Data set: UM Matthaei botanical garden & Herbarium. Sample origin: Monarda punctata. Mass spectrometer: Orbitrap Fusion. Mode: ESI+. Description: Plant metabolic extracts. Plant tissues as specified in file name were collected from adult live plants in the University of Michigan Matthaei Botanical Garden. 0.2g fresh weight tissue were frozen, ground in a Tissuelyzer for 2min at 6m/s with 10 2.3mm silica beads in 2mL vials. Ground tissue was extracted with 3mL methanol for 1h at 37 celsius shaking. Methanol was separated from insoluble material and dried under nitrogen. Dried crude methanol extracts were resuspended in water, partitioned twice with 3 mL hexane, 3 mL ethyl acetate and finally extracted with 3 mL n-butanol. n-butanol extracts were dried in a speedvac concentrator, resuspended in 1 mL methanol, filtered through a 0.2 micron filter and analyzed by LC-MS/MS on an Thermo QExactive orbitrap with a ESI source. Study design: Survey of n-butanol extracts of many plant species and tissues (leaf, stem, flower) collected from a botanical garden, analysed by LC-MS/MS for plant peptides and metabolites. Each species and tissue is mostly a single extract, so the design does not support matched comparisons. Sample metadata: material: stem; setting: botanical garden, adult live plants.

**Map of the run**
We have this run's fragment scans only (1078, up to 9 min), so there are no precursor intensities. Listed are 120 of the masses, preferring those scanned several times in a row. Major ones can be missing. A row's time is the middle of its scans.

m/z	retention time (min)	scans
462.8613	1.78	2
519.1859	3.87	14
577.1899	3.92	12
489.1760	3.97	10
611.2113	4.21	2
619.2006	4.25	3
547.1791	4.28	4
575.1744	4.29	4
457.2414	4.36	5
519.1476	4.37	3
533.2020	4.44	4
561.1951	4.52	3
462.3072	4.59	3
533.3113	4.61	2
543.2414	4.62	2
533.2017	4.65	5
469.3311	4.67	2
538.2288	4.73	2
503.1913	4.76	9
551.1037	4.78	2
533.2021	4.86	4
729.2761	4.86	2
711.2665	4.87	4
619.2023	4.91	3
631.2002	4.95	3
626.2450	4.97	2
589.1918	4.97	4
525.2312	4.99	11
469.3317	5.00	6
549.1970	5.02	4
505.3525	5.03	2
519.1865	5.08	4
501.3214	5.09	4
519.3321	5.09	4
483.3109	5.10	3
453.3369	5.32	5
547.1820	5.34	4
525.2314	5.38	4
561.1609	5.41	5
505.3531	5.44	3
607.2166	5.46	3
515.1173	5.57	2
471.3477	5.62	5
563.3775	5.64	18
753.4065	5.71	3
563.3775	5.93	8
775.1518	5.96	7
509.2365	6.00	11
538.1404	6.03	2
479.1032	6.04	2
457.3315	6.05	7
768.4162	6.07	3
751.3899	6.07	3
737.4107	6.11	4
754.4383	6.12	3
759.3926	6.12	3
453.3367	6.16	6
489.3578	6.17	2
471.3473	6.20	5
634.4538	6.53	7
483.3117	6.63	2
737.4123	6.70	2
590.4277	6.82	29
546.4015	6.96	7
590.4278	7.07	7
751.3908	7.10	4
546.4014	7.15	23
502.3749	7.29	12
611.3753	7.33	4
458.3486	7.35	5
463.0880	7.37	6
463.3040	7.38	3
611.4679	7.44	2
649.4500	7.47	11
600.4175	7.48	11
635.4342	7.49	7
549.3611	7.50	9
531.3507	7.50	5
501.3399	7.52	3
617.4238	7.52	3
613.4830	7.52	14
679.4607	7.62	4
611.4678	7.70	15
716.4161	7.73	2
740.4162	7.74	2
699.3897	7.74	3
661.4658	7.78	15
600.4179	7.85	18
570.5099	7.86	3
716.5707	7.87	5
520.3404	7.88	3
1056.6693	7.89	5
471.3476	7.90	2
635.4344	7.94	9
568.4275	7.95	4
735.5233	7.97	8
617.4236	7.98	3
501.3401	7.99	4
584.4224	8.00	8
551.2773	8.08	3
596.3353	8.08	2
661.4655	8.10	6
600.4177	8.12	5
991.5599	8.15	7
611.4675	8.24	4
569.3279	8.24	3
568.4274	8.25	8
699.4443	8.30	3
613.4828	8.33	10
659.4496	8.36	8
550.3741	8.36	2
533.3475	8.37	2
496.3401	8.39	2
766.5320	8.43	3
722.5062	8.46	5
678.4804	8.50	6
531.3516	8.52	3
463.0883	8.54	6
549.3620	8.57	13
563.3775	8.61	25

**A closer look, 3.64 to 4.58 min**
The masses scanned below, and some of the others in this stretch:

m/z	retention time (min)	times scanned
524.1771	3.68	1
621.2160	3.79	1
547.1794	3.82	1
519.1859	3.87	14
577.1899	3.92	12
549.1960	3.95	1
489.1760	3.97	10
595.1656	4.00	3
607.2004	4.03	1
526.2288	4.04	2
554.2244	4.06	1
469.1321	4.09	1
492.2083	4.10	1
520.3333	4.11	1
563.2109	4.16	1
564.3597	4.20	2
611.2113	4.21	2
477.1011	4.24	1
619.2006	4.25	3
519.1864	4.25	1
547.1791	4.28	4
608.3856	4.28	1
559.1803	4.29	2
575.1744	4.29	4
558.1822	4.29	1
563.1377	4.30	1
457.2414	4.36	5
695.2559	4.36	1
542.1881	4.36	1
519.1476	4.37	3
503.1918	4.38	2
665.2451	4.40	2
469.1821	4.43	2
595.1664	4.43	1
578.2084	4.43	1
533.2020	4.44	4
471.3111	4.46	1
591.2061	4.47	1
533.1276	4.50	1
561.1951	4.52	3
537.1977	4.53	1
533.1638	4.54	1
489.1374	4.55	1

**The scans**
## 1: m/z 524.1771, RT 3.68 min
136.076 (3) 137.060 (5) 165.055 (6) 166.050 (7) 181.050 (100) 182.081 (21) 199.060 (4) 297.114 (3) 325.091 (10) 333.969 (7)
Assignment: Likely formula C24H29NO12 ([M+H]+, ion C24H30NO12+). Estimated probability 0.94.
Candidates for C24H29NO12 [M+H]+, with the chance of each: 15% COc1cc(C(=O)NC(Cc2ccc(O)cc2)C(=O)O)cc(OC)c1OC1OC(CO)C(O)C(O)C1O (in silico) | 85% other
Annotated peaks: 137.060 = C8H9O2+ | 165.055 = C9H9O3+ | 166.050 = C8H8NO3+ | 181.050 = C9H9O4+ | 182.081 = C9H12NO3+

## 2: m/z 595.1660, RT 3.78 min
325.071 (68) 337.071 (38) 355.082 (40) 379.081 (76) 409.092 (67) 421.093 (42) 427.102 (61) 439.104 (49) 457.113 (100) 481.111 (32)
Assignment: C27H30O15, seen as [M+H]+. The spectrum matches Vicenin 2, O=c1cc(-c2ccc(O)cc2)oc2c(C3OC(CO)C(O)C(O)C3O)c(O)c(C3OC(CO)C(O)C(O)C3O)c(O)c12 (MSI level 2). No standard was run, so an isomer is possible. Class: Phenylpropanoids and polyketides / Flavonoids.
Annotated peaks: 325.071 = C18H13O6+ | 337.071 = C19H13O6+ | 355.082 = C19H15O7+ | 427.102 = C22H19O9+ (C5H12O6 lost) | 457.113 = C23H21O10+ (C4H10O5 lost)

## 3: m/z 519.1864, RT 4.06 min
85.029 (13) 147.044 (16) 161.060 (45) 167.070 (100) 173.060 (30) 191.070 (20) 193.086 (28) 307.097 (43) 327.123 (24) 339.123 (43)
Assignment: Tentative composition C26H31O11+. Estimated probability 0.82.
Annotated peaks: 85.029 = C4H5O2+ | 147.044 = C9H7O2+ | 161.060 = C10H9O2+ | 167.070 = C9H11O3+ | 173.060 = C11H9O2+ | 191.070 = C11H11O3+ | 193.086 = C11H13O3+ | 307.097 = C19H15O4+ | 327.123 = C19H19O5+ (C7H12O6 lost) | 339.123 = C20H19O5+ (C6H12O6 lost)

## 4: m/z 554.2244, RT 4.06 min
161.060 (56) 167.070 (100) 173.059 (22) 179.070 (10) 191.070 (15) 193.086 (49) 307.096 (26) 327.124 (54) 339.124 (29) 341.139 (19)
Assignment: Likely formula C26H32O12 ([M+NH4]+, ion C26H36NO12+). Estimated probability 0.96.
Annotated peaks: 161.060 = C10H9O2+ | 167.070 = C9H11O3+ | 173.059 = C11H9O2+ | 179.070 = C10H11O3+ | 191.070 = C11H11O3+ | 193.086 = C11H13O3+ | 327.124 = C19H19O5+ | 341.139 = C20H21O5+

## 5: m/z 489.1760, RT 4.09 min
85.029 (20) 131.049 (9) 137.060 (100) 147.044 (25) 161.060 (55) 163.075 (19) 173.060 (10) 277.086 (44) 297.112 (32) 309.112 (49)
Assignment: The ion is C25H29O10+. Estimated probability 1.00.
Annotated peaks: 85.029 = C4H5O2+ | 131.049 = C9H7O+ | 137.060 = C8H9O2+ | 147.044 = C9H7O2+ | 161.060 = C10H9O2+ | 163.075 = C10H11O2+ | 173.060 = C11H9O2+ | 277.086 = C18H13O3+ | 297.112 = C18H17O4+ (C7H12O6 lost) | 309.112 = C19H17O4+ (C6H12O6 lost)

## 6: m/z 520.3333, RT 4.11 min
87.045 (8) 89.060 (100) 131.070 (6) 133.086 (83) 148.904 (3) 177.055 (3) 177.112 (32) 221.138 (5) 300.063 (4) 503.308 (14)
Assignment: [M+NH4]+ of undecaethylene glycol (C22H46O12); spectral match. O(CCOCCOCCOCCO)CCOCCOCCOCCOCCOCCOCCO. (Organic oxygen compounds > Organooxygen compounds).
Annotated peaks: 87.045 = C4H7O2+ | 89.060 = C4H9O2+ (*CCOCCO) | 131.070 = C6H11O3+ | 133.086 = C6H13O3+ (*CCOCCOCCO) | 177.112 = C8H17O4+ (*CCOCCOCCOCCO) | 221.138 = C10H21O5+ (*CCOCCOCCOCCOCCO) | 503.308 = C22H47O12+ (NH3 lost)

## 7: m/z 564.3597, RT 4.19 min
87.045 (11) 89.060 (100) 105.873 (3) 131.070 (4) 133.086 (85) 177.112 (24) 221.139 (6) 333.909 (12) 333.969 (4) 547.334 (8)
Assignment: Formula C24H50O13, ion [M+NH4]+. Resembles dodecaethylene glycol (OCCOCCOCCOCCOCCOCCOCCOCCOCCOCCOCCOCCO) but not peak for peak; possibly an isomer.
Annotated peaks: 87.045 = C4H7O2+ | 89.060 = C4H9O2+ | 131.070 = C6H11O3+ | 133.086 = C6H13O3+ | 177.112 = C8H17O4+ | 221.139 = C10H21O5+ | 547.334 = C24H51O13+ (NH3 lost)

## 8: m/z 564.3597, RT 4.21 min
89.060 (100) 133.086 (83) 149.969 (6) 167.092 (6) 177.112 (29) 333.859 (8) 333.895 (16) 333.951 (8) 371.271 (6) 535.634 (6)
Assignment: C24H50O13, seen as [M+NH4]+; assigned to dodecaethylene glycol, OCCOCCOCCOCCOCCOCCOCCOCCOCCOCCOCCOCCO. Estimated probability 0.93. Class: Organooxygen compounds.
Candidates for C24H50O13 [M+NH4]+, with the chance of each: 93% dodecaethylene glycol, OCCOCCOCCOCCOCCOCCOCCOCCOCCOCCOCCOCCO | 7% other
Annotated peaks: 89.060 = C4H9O2+ (*CCOCCO) | 133.086 = C6H13O3+ (*CCOCCOCCO) | 167.092 = C6H15O5+ | 177.112 = C8H17O4+ (*CCOCCOCCOCCO)

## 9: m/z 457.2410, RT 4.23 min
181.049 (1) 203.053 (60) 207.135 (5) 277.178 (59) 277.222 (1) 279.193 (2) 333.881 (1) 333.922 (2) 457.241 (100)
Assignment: Likely formula C21H38O9 ([M+Na]+, ion C21H38NaO9+). Estimated probability 0.99. Class: Prenol lipids.
Annotated peaks: 203.053 = C6H12NaO6+ | 207.135 = C11H20NaO2+ | 277.178 = C15H26NaO3+ (C6H12O6 lost) | 279.193 = C15H28NaO3+ (C6H10O6 lost) | 457.241 = precursor

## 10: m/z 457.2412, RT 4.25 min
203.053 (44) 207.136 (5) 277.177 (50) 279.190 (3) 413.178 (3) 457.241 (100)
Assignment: Likely formula C21H38O9 ([M+Na]+, ion C21H38NaO9+). Estimated probability 0.99. Class: Prenol lipids.
Annotated peaks: 203.053 = C6H12NaO6+ | 207.136 = C11H20NaO2+ | 277.177 = C15H26NaO3+ (C6H12O6 lost) | 413.178 = C18H30NaO9+ (C3H8 lost) | 457.241 = precursor

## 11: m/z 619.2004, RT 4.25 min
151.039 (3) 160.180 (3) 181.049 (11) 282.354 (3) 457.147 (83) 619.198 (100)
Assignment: The ion is C28H36NaO14+. Estimated probability 0.98.
Candidates for C28H36O14 [M+Na]+, with the chance of each: 26% COc1cc(C(=O)C2COC(c3cc(OC)c(OC4OC(CO)C(O)C(O)C4O)c(OC)c3)C2CO)cc(OC)c1O | 74% other
Annotated peaks: 181.049 = C9H9O4+ | 457.147 = C22H26NaO9+ (C6H10O5 lost) | 619.198 = precursor

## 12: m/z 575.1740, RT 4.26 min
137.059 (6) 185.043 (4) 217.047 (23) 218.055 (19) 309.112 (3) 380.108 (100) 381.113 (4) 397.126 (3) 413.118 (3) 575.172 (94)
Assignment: Likely formula C26H32O13 ([M+Na]+, ion C26H32NaO13+). Estimated probability 0.99.
Annotated peaks: 137.059 = C8H9O2+ | 217.047 = C10H10NaO4+ | 218.055 = C10H11NaO4+• | 380.108 = C16H21NaO9+• | 575.172 = precursor

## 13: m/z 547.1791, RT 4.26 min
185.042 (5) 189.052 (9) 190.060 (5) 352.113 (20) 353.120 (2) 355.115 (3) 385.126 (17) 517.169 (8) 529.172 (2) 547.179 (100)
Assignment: Likely formula C25H32O12 ([M+Na]+, ion C25H32NaO12+). Estimated probability 0.99.
Candidates for C25H32O12 [M+Na]+, with the chance of each: 17% COc1cc(C(=O)C(CO)Oc2ccc(CCCO)cc2OC2OC(CO)C(O)C(O)C2O)ccc1O (in silico) | 83% other
Annotated peaks: 185.042 = C6H10NaO5+ | 189.052 = C9H10NaO3+ | 190.060 = C9H11NaO3+• | 352.113 = C15H21NaO8+• | 355.115 = C18H20NaO6+ (C7H12O6 lost) | 385.126 = C19H22NaO7+ (C6H10O5 lost) | 517.169 = C24H30NaO11+ (CH2O lost) | 547.179 = precursor

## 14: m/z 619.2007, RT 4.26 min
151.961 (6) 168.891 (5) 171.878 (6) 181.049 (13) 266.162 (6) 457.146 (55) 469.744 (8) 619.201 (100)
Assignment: The ion is C28H36NaO14+. Estimated probability 0.96.
Candidates for C28H36O14 [M+Na]+, with the chance of each: 14% COc1cc(C(=O)C2COC(c3cc(OC)c(OC4OC(CO)C(O)C(O)C4O)c(OC)c3)C2CO)cc(OC)c1O | 86% other
Annotated peaks: 181.049 = C9H9O4+ | 457.146 = C22H26NaO9+ (C6H10O5 lost) | 619.201 = precursor

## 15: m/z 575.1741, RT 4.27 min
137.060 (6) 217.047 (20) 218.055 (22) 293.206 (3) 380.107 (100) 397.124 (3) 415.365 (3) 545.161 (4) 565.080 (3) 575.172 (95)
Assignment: Likely formula C26H32O13 ([M+Na]+, ion C26H32NaO13+). Estimated probability 0.98.
Annotated peaks: 137.060 = C8H9O2+ | 217.047 = C10H10NaO4+ | 218.055 = C10H11NaO4+• | 380.107 = C16H21NaO9+• | 575.172 = precursor

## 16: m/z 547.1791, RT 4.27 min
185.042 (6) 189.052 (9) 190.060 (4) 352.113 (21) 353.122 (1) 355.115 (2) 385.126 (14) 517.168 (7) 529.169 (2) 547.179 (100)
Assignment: Likely formula C25H32O12 ([M+Na]+, ion C25H32NaO12+). Estimated probability 0.99.
Candidates for C25H32O12 [M+Na]+, with the chance of each: 17% COc1cc(C(=O)C(CO)Oc2ccc(CCCO)cc2OC2OC(CO)C(O)C(O)C2O)ccc1O (in silico) | 83% other
Annotated peaks: 185.042 = C6H10NaO5+ | 189.052 = C9H10NaO3+ | 190.060 = C9H11NaO3+• | 352.113 = C15H21NaO8+• | 353.122 = C15H22NaO8+ (C10H10O4 lost) | 355.115 = C18H20NaO6+ (C7H12O6 lost) | 385.126 = C19H22NaO7+ (C6H10O5 lost) | 517.168 = C24H30NaO11+ (CH2O lost) | 529.169 = C25H30NaO11+ (H2O lost) | 547.179 = precursor

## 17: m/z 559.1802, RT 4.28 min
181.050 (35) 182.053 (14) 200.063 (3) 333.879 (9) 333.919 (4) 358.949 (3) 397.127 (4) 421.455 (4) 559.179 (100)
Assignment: Tentative composition C26H32NaO12+. A better scan would help confirm this. Estimated probability 0.90.
Annotated peaks: 181.050 = C9H9O4+ | 397.127 = C20H22NaO7+ (C6H10O5 lost) | 559.179 = precursor

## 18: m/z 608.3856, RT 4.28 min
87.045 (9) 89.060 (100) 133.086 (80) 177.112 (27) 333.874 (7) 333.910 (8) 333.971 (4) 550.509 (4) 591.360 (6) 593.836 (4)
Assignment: C26H54O14, seen as [M+NH4]+; assigned to HO-PEG13-OH, OCCOCCOCCOCCOCCOCCOCCOCCOCCOCCOCCOCCOCCO. Estimated probability 0.95. Class: Organooxygen compounds.
Candidates for C26H54O14 [M+NH4]+, with the chance of each: 95% HO-PEG13-OH, OCCOCCOCCOCCOCCOCCOCCOCCOCCOCCOCCOCCOCCO | 5% other
Annotated peaks: 87.045 = C4H7O2+ | 89.060 = C4H9O2+ (*CCOCCO) | 133.086 = C6H13O3+ (*CCOCCOCCO) | 177.112 = C8H17O4+ (*CCOCCOCCOCCO) | 591.360 = C26H55O14+ (NH3 lost)

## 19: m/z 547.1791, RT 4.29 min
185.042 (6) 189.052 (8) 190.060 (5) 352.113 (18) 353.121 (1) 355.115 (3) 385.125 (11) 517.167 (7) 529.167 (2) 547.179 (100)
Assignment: Likely formula C25H32O12 ([M+Na]+, ion C25H32NaO12+). Estimated probability 0.99.
Candidates for C25H32O12 [M+Na]+, with the chance of each: 17% COc1cc(C(=O)C(CO)Oc2ccc(CCCO)cc2OC2OC(CO)C(O)C(O)C2O)ccc1O (in silico) | 83% other
Annotated peaks: 185.042 = C6H10NaO5+ | 189.052 = C9H10NaO3+ | 190.060 = C9H11NaO3+• | 352.113 = C15H21NaO8+• | 353.121 = C15H22NaO8+ (C10H10O4 lost) | 355.115 = C18H20NaO6+ (C7H12O6 lost) | 385.125 = C19H22NaO7+ (C6H10O5 lost) | 517.167 = C24H30NaO11+ (CH2O lost) | 547.179 = precursor

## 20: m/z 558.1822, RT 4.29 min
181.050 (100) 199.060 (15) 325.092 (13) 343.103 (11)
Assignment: [M+NH4]+ of C24H28O14; a weak lead is COc1cc(C(=O)OCC2OC(OC(=O)c3cc(OC)c(O)c(OC)c3)C(O)C(O)C2O)cc(OC)c1O or something close to it. Estimated probability 0.52. Class: Tannins.
Annotated peaks: 181.050 = C9H9O4+ | 199.060 = C9H11O5+ | 325.092 = C15H17O8+ | 343.103 = C15H19O9+

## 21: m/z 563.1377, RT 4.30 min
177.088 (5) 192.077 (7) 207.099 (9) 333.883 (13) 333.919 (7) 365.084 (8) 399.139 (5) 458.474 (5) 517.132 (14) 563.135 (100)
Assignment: Elutes with scan 20, and together they fit one molecule, C24H28O14, as [M+NH4]+ there and [M+Na]+ here. The ion is then C24H28NaO14+.
Annotated peaks: 177.088 = C9H14NaO2+ | 192.077 = C11H12O3+• | 207.099 = C10H16NaO3+ | 365.084 = C15H18NaO9+ (C9H10O5 lost) | 517.132 = C23H26NaO12+ (CH2O2 lost) | 563.135 = precursor

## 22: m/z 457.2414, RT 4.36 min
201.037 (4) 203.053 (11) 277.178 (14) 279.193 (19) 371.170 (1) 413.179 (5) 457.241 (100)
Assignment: Likely formula C21H38O9 ([M+Na]+, ion C21H38NaO9+). Estimated probability 0.98.
Annotated peaks: 201.037 = C6H10NaO6+ | 203.053 = C6H12NaO6+ | 277.178 = C15H26NaO3+ (C6H12O6 lost) | 279.193 = C15H28NaO3+ (C6H10O6 lost) | 413.179 = C18H30NaO9+ (C3H8 lost) | 457.241 = precursor

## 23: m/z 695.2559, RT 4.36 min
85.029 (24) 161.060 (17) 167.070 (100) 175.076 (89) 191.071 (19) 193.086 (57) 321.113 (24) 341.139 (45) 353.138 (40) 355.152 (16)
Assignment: Tentative composition C33H43O16+. Estimated probability 0.89. Class: 2-arylbenzofuran flavonoids.
Annotated peaks: 85.029 = C4H5O2+ | 161.060 = C10H9O2+ | 167.070 = C9H11O3+ | 175.076 = C11H11O2+ | 191.071 = C11H11O3+ | 193.086 = C11H13O3+ | 321.113 = C20H17O4+ | 341.139 = C20H21O5+ | 353.138 = C21H21O5+

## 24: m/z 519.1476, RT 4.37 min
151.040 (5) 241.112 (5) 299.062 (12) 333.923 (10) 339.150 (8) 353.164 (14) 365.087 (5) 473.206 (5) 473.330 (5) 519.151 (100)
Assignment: The ion is C23H28NaO12+. A better scan would help confirm this.

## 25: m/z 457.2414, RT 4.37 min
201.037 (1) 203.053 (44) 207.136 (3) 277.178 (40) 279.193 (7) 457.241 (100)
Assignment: Likely formula C21H38O9 ([M+Na]+, ion C21H38NaO9+). Estimated probability 0.99. Class: Prenol lipids.
Annotated peaks: 203.053 = C6H12NaO6+ | 207.136 = C11H20NaO2+ | 277.178 = C15H26NaO3+ (C6H12O6 lost) | 279.193 = C15H28NaO3+ (C6H10O6 lost) | 457.241 = precursor

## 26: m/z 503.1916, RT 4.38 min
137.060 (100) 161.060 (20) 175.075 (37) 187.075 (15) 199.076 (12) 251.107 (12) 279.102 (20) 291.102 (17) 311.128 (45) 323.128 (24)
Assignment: The ion is C26H31O10+. Estimated probability 1.00.
Annotated peaks: 137.060 = C8H9O2+ | 161.060 = C10H9O2+ | 175.075 = C11H11O2+ | 187.075 = C12H11O2+ | 199.076 = C13H11O2+ | 251.107 = C17H15O2+ | 279.102 = C18H15O3+ | 291.102 = C19H15O3+ | 311.128 = C19H19O4+ (C7H12O6 lost) | 323.128 = C20H19O4+ (C6H12O6 lost)

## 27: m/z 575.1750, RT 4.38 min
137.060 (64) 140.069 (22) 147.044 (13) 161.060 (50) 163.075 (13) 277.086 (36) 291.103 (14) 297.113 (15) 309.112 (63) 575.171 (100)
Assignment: Tentative composition C26H32NaO13+. A better scan would help confirm this. Estimated probability 0.77.
Annotated peaks: 137.060 = C8H9O2+ | 147.044 = C9H7O2+ | 161.060 = C10H9O2+ | 163.075 = C10H11O2+ | 277.086 = C18H13O3+ | 297.113 = C18H17O4+ | 309.112 = C19H17O4+ | 575.171 = precursor

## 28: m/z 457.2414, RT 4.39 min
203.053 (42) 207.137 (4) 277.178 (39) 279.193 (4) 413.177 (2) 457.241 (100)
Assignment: Likely formula C21H38O9 ([M+Na]+, ion C21H38NaO9+). Estimated probability 0.99.
Annotated peaks: 203.053 = C6H12NaO6+ | 207.137 = C11H20NaO2+ | 277.178 = C15H26NaO3+ (C6H12O6 lost) | 279.193 = C15H28NaO3+ (C6H10O6 lost) | 413.177 = C18H30NaO9+ (C3H8 lost) | 457.241 = precursor

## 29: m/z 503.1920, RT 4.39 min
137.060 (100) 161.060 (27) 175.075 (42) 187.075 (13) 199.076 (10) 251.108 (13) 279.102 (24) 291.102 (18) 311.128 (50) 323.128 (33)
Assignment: The ion is C26H31O10+. Estimated probability 1.00.
Annotated peaks: 137.060 = C8H9O2+ | 161.060 = C10H9O2+ | 175.075 = C11H11O2+ | 187.075 = C12H11O2+ | 199.076 = C13H11O2+ | 251.108 = C17H15O2+ | 279.102 = C18H15O3+ | 291.102 = C19H15O3+ | 311.128 = C19H19O4+ (C7H12O6 lost) | 323.128 = C20H19O4+ (C6H12O6 lost)

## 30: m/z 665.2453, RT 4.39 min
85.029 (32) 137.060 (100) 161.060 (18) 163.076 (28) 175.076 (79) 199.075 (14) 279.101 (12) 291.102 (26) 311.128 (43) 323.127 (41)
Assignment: The ion is C32H41O15+. Estimated probability 0.99. Class: 2-arylbenzofuran flavonoids.
Annotated peaks: 85.029 = C4H5O2+ | 137.060 = C8H9O2+ | 161.060 = C10H9O2+ | 163.076 = C10H11O2+ | 175.076 = C11H11O2+ | 199.075 = C13H11O2+ | 291.102 = C19H15O3+ | 311.128 = C19H19O4+ | 323.127 = C20H19O4+

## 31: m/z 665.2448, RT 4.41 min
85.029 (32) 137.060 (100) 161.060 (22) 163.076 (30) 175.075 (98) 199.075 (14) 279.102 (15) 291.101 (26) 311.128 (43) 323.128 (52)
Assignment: The ion is C32H41O15+. Estimated probability 0.99. Class: 2-arylbenzofuran flavonoids.
Annotated peaks: 85.029 = C4H5O2+ | 137.060 = C8H9O2+ | 161.060 = C10H9O2+ | 163.076 = C10H11O2+ | 175.075 = C11H11O2+ | 199.075 = C13H11O2+ | 279.102 = C18H15O3+ | 291.101 = C19H15O3+ | 311.128 = C19H19O4+ | 323.128 = C20H19O4+

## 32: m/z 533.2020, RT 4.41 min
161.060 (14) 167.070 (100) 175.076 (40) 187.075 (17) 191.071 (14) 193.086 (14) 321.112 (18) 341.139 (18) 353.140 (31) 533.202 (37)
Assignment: The ion is C27H33O11+. Estimated probability 1.00. Class: 2-arylbenzofuran flavonoids.
Annotated peaks: 161.060 = C10H9O2+ | 167.070 = C9H11O3+ | 175.076 = C11H11O2+ | 187.075 = C12H11O2+ | 191.071 = C11H11O3+ | 193.086 = C11H13O3+ | 321.112 = C20H17O4+ | 341.139 = C20H21O5+ (C7H12O6 lost) | 353.140 = C21H21O5+ (C6H12O6 lost) | 533.202 = precursor

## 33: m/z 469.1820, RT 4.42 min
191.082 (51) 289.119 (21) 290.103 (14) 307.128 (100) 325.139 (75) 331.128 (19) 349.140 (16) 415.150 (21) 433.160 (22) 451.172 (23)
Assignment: Tentative composition C21H29N2O10+. Estimated probability 0.85.
Annotated peaks: 191.082 = C10H11N2O2+ | 289.119 = C15H17N2O4+ (C6H12O6 lost) | 290.103 = C15H16NO5+ (C6H13NO5 lost) | 307.128 = C15H19N2O5+ (C6H10O5 lost) | 325.139 = C15H21N2O6+ (C6H8O4 lost) | 331.128 = C17H19N2O5+ (C4H10O5 lost) | 349.140 = C17H21N2O6+ (C4H8O4 lost) | 415.150 = C21H23N2O7+ (3 H2O lost) | 433.160 = C21H25N2O8+ (2 H2O lost) | 451.172 = C21H27N2O9+ (H2O lost)

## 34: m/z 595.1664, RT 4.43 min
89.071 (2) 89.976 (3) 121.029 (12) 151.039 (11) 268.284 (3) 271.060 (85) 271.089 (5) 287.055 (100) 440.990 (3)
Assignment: [M]+ of C27H31O15; a weak lead is CC1OC(Oc2cc3c(OC4OC(CO)C(O)C(O)C4O)cc(O)cc3[o+]c2-c2ccc(O)c(O)c2)C(O)C(O)C1O or something close to it. Estimated probability 0.52.
Annotated peaks: 121.029 = C7H5O2+ | 151.039 = C8H7O3+ | 271.060 = C15H11O5+ | 287.055 = C15H11O6+

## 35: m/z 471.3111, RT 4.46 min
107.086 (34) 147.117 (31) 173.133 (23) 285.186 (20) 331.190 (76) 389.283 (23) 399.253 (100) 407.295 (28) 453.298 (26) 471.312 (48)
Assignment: The ion is C29H43O5+. Estimated probability 1.00.
Annotated peaks: 107.086 = C8H11+ | 147.117 = C11H15+ | 173.133 = C13H17+ | 285.186 = C19H25O2+ (C10H18O3 lost) | 331.190 = C20H27O4+ (C9H16O lost) | 389.283 = C28H37O+ | 399.253 = C25H35O4+ (C4H8O lost) | 407.295 = C28H39O2+ (CH2O2 + H2O lost) | 471.312 = precursor

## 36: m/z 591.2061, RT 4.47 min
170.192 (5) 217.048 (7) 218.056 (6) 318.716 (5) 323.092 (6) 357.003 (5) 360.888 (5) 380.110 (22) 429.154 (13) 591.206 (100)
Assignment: Tentative composition C27H36NaO13+. Estimated probability 0.87.
Annotated peaks: 217.048 = C10H10NaO4+ | 218.056 = C10H11NaO4+• | 323.092 = C19H15O5+ | 380.110 = C18H20O9+• | 429.154 = C23H25O8+ | 591.206 = precursor

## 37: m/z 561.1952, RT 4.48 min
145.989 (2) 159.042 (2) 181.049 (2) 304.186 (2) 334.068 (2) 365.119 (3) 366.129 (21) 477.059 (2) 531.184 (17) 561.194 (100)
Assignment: Likely formula C26H34O12 ([M+Na]+, ion C26H34NaO12+). Estimated probability 0.92.
Candidates for C26H34O12 [M+Na]+, with the chance of each: 14% COc1cc(C(=O)C(CO)Oc2ccc(CCCOC3OC(CO)C(O)C(O)C3O)cc2OC)ccc1O (in silico) | 86% other
Annotated peaks: 159.042 = C8H8NaO2+ | 181.049 = C9H9O4+ | 366.129 = C16H23NaO8+• | 531.184 = C25H32NaO11+ (CH2O lost) | 561.194 = precursor

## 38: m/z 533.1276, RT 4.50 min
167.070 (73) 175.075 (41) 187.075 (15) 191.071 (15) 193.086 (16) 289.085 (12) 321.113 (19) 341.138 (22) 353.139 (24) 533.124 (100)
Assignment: Candidate ion formulas, none certain: C23H26NaO13+ 0.48.

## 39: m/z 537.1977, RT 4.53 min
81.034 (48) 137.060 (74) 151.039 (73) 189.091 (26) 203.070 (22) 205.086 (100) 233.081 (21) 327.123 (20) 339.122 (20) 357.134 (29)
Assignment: Likely formula C26H32O12 ([M+H]+, ion C26H33O12+). Estimated probability 0.97. Class: Lignan glycosides.
Candidates for C26H32O12 [M+H]+, with the chance of each: 13% 1-Hydroxypinoresinol 1-O-glucoside, COc1cc(C2OCC3(OC4OC(CO)C(O)C(O)C4O)C(c4ccc(O)c(OC)c4)OCC23)ccc1O | 7% COc1cc(C2OCC(C(=O)c3ccc(OC4OC(CO)C(O)C(O)C4O)c(OC)c3)C2CO)ccc1O | 5% COc1cc(C(=O)C2COC(c3ccc(OC4OC(CO)C(O)C(O)C4O)c(OC)c3)C2CO)ccc1O | 75% other
Annotated peaks: 81.034 = C5H5O+ | 137.060 = C8H9O2+ | 151.039 = C8H7O3+ | 189.091 = C12H13O2+ | 203.070 = C12H11O3+ | 205.086 = C12H13O3+ | 233.081 = C13H13O4+ | 327.123 = C19H19O5+ | 339.122 = C20H19O5+ (C6H14O7 lost) | 357.134 = C20H21O6+ (C6H12O6 lost)

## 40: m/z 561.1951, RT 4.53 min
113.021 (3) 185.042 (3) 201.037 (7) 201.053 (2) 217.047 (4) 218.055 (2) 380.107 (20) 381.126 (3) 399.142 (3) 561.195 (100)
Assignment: [M+Na]+ of C26H34O12; a weak lead is COc1cc(C(O)C(COC2OC(CO)C(O)C(O)C2O)Oc2ccc(C=CCO)cc2OC)ccc1O or something close to it. Estimated probability 0.51. Class: Lignan glycosides.
Annotated peaks: 113.021 = C3H6NaO3+ | 185.042 = C6H10NaO5+ | 201.037 = C6H10NaO6+ | 201.053 = C10H10NaO3+ | 217.047 = C10H10NaO4+ | 218.055 = C10H11NaO4+• | 380.107 = C16H21NaO9+• | 399.142 = C20H24NaO7+ (C6H10O5 lost) | 561.195 = precursor

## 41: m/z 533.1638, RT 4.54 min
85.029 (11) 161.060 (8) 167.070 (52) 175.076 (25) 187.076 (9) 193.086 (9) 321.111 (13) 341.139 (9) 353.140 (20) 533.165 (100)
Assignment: Tentative composition C24H30NaO12+. Estimated probability 0.60.
Annotated peaks: 85.029 = C4H5O2+ | 161.060 = C10H9O2+ | 167.070 = C9H11O3+ | 175.076 = C11H11O2+ | 187.076 = C12H11O2+ | 193.086 = C11H13O3+ | 341.139 = C20H21O5+ (C4H9NaO7 lost) | 353.140 = C21H21O5+ | 533.165 = precursor

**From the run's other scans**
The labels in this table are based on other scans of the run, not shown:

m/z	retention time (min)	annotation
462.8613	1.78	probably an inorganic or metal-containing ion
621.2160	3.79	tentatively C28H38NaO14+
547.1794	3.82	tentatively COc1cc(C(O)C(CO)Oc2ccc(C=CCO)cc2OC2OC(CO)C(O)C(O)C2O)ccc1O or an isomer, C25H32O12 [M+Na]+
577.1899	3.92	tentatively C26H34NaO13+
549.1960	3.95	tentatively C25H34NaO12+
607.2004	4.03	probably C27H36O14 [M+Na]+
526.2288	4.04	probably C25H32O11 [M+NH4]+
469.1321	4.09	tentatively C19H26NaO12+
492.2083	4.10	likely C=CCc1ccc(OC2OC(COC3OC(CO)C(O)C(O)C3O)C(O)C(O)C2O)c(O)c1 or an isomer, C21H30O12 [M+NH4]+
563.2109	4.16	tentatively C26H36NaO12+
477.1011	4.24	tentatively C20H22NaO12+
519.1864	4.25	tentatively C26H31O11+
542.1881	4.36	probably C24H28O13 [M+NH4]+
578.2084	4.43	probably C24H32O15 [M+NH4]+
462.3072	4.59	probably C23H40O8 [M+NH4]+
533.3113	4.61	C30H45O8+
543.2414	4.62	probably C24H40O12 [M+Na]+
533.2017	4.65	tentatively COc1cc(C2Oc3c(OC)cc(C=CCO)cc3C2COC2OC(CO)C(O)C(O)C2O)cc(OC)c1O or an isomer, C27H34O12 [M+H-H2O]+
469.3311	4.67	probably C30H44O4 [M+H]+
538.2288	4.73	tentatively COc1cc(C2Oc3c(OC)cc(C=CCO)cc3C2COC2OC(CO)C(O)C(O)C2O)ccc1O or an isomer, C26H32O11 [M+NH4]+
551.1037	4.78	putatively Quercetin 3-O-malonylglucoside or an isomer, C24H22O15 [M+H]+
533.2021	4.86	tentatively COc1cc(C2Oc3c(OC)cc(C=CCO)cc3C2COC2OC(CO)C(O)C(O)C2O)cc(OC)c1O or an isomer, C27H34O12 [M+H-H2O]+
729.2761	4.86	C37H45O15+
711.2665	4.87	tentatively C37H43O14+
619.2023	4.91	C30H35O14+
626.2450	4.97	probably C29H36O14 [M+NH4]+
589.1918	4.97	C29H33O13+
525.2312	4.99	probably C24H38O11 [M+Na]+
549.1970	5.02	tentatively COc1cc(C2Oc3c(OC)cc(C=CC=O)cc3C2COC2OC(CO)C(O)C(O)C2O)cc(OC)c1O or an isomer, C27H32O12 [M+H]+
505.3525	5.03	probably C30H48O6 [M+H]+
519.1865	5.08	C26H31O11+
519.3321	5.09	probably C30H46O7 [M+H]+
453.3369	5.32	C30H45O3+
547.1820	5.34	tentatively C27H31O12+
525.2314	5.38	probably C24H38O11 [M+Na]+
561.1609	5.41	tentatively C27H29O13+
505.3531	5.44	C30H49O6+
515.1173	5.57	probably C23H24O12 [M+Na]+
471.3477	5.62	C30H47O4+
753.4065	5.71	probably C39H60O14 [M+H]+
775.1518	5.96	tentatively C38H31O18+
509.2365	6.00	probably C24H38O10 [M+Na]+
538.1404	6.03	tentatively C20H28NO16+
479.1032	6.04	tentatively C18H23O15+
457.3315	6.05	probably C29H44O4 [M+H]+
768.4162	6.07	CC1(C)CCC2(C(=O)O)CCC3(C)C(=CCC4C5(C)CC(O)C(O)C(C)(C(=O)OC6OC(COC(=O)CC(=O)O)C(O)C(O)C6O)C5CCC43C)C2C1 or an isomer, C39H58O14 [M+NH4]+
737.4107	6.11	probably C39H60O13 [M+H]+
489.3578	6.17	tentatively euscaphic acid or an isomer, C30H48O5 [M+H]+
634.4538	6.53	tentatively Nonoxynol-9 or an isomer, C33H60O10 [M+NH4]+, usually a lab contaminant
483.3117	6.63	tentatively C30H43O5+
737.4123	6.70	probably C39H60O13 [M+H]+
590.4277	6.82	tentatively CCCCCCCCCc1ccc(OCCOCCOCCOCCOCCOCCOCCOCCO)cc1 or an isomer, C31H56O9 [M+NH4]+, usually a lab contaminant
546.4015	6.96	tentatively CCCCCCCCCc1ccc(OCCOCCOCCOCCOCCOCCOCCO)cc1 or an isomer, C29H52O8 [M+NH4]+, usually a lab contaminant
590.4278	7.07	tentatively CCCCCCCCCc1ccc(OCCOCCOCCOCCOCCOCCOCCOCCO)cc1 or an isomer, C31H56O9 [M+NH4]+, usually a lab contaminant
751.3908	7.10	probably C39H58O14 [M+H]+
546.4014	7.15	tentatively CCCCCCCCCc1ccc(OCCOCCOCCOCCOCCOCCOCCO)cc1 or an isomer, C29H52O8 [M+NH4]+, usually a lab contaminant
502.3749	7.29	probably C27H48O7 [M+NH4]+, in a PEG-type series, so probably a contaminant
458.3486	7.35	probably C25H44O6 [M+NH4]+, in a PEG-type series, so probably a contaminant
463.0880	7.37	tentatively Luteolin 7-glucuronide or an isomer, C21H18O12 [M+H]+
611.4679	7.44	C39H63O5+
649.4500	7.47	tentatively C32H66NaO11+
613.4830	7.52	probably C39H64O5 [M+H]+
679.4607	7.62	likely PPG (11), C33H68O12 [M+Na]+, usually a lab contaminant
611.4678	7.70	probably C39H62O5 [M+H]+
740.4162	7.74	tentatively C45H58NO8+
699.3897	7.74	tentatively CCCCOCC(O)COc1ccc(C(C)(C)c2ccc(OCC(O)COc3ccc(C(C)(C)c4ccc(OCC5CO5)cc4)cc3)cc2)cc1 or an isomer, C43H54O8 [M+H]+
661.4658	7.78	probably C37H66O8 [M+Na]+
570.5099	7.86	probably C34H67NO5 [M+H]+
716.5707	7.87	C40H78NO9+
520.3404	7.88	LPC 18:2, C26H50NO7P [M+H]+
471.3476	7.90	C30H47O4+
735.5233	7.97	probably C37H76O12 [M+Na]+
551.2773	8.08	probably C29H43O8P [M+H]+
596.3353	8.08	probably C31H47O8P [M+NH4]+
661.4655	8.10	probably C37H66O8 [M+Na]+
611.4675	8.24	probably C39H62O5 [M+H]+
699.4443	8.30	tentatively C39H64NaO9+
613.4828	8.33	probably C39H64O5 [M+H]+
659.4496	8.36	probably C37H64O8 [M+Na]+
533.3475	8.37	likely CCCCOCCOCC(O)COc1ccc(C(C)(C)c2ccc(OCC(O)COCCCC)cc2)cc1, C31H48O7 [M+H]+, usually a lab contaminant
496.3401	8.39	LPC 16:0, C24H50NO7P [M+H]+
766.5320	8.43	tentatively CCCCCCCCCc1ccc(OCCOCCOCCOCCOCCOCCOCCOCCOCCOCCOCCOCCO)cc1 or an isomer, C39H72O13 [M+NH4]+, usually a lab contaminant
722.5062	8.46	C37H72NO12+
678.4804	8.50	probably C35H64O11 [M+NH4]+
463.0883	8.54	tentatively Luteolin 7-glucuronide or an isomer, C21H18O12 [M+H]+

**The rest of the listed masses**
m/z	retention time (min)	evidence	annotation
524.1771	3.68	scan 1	probably C24H29NO12 [M+H]+
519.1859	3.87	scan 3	tentatively C26H31O11+
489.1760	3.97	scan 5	C25H29O10+
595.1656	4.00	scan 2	putatively Vicenin 2, C27H30O15 [M+H]+
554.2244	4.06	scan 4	probably C26H32O12 [M+NH4]+
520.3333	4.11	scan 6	putatively undecaethylene glycol, C22H46O12 [M+NH4]+, usually a lab contaminant
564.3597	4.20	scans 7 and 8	dodecaethylene glycol, C24H50O13 [M+NH4]+, usually a lab contaminant
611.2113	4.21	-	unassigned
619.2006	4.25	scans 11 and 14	C28H36NaO14+
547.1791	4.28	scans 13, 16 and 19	probably C25H32O12 [M+Na]+
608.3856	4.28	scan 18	HO-PEG13-OH, C26H54O14 [M+NH4]+, usually a lab contaminant
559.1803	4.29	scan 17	tentatively C26H32NaO12+
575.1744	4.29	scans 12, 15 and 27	probably C26H32O13 [M+Na]+
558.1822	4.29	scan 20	tentatively COc1cc(C(=O)OCC2OC(OC(=O)c3cc(OC)c(O)c(OC)c3)C(O)C(O)C2O)cc(OC)c1O or an isomer, C24H28O14 [M+NH4]+
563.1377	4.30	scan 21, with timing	probably [M+Na]+ of the molecule that gives 558.1822 (C24H28O14)
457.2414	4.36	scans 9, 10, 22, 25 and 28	probably C21H38O9 [M+Na]+
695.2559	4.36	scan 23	tentatively C33H43O16+
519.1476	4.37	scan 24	probably C23H28NaO12+
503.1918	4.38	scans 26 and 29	C26H31O10+
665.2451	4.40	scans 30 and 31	C32H41O15+
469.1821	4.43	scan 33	tentatively C21H29N2O10+
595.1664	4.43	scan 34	tentatively CC1OC(Oc2cc3c(OC4OC(CO)C(O)C(O)C4O)cc(O)cc3[o+]c2-c2ccc(O)c(O)c2)C(O)C(O)C1O or an isomer, C27H31O15 [M]+
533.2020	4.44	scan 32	C27H33O11+
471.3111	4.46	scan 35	C29H43O5+
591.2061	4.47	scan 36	tentatively C27H36NaO13+
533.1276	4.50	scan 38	unassigned
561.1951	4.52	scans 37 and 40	tentatively COc1cc(C(O)C(COC2OC(CO)C(O)C(O)C2O)Oc2ccc(C=CCO)cc2OC)ccc1O or an isomer, C26H34O12 [M+Na]+
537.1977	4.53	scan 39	probably C26H32O12 [M+H]+
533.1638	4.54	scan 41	tentatively C24H30NaO12+
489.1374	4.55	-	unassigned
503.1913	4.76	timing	probably [M+H-H2O]+ of the molecule that gives 538.2288 (C26H32O11)
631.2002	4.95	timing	probably [M+Na]+ of the molecule that gives 626.2450 (C29H36O14)
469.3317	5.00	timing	probably [M+H-2H2O]+ of the molecule that gives 505.3525 (C30H48O6)
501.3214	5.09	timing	probably [M+H-H2O]+ of the molecule that gives 519.3321 (C30H46O7)
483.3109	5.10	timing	probably [M+H-2H2O]+ of the molecule that gives 519.3321 (C30H46O7)
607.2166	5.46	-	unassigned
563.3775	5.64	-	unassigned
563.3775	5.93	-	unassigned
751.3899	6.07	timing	probably [M+H]+ of the molecule that gives 768.4162 (C39H58O14)
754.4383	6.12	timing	probably [M+NH4]+ of the molecule that gives 737.4107 (C39H60O13)
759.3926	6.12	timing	probably [M+Na]+ of the molecule that gives 737.4107 (C39H60O13)
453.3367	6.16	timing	probably [M+H-2H2O]+ of the molecule that gives 489.3578 (tentatively euscaphic acid or an isomer)
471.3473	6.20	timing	probably [M+H-H2O]+ of the molecule that gives 489.3578 (tentatively euscaphic acid or an isomer)
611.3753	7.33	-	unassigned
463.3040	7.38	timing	probably [M+Na]+ of the molecule that gives 458.3486 (C25H44O6), in a PEG-type series, so probably a contaminant
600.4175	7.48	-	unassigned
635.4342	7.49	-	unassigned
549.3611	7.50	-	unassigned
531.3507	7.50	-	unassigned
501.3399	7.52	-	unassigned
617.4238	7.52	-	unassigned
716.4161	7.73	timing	probably [M+NH4]+ of the molecule that gives 699.3897 (C43H54O8)
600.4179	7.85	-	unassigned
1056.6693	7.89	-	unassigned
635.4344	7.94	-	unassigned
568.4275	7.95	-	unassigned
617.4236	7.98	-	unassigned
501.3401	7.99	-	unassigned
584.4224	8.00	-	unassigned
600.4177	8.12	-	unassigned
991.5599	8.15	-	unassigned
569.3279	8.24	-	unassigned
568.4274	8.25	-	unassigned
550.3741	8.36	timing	probably [M+NH4]+ of the molecule that gives 533.3475 (C31H48O7), usually a lab contaminant
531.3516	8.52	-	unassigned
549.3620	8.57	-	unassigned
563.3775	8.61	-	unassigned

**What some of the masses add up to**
- At 4.29 min, 2 masses probably come from one molecule, tentatively COc1cc(C(=O)OCC2OC(OC(=O)c3cc(OC)c(O)c(OC)c3)C(O)C(O)C2O)cc(OC)c1O or an isomer (C24H28O14): 558.1822 [M+NH4]+ and 563.1377 [M+Na]+.
- At 4.73 min, 2 masses probably come from one molecule, tentatively COc1cc(C2Oc3c(OC)cc(C=CCO)cc3C2COC2OC(CO)C(O)C(O)C2O)ccc1O or an isomer (C26H32O11): 538.2288 [M+NH4]+ and 503.1913 [M+H-H2O]+.
- At 4.97 min, 2 masses probably come from one molecule, C29H36O14: 626.2450 [M+NH4]+ and 631.2002 [M+Na]+.
- At 5.03 min, 2 masses probably come from one molecule, C30H48O6: 505.3525 [M+H]+ and 469.3317 [M+H-2H2O]+.
- At 5.09 min, 3 masses probably come from one molecule, C30H46O7: 519.3321 [M+H]+, 501.3214 [M+H-H2O]+ and 483.3109 [M+H-2H2O]+.
- At 6.07 min, 2 masses probably come from one molecule, CC1(C)CCC2(C(=O)O)CCC3(C)C(=CCC4C5(C)CC(O)C(O)C(C)(C(=O)OC6OC(COC(=O)CC(=O)O)C(O)C(O)C6O)C5CCC43C)C2C1 or an isomer (C39H58O14): 768.4162 [M+NH4]+ and 751.3899 [M+H]+.
- At 6.11 min, 3 masses probably come from one molecule, C39H60O13: 737.4107 [M+H]+, 759.3926 [M+Na]+ and 754.4383 [M+NH4]+.
- At 6.17 min, 3 masses probably come from one molecule, tentatively euscaphic acid or an isomer (C30H48O5): 489.3578 [M+H]+, 471.3473 [M+H-H2O]+ and 453.3367 [M+H-2H2O]+.
- At 7.35 min, 2 masses probably come from one molecule, C25H44O6, in a PEG-type series, so probably a contaminant: 458.3486 [M+NH4]+ and 463.3040 [M+Na]+.
- At 7.74 min, 2 masses probably come from one molecule, tentatively CCCCOCC(O)COc1ccc(C(C)(C)c2ccc(OCC(O)COc3ccc(C(C)(C)c4ccc(OCC5CO5)cc4)cc3)cc2)cc1 or an isomer (C43H54O8): 699.3897 [M+H]+ and 716.4161 [M+NH4]+.
- At 8.37 min, 2 masses probably come from one molecule, likely CCCCOCCOCC(O)COc1ccc(C(C)(C)c2ccc(OCC(O)COCCCC)cc2)cc1 (C31H48O7), usually a lab contaminant: 533.3475 [M+H]+ and 550.3741 [M+NH4]+.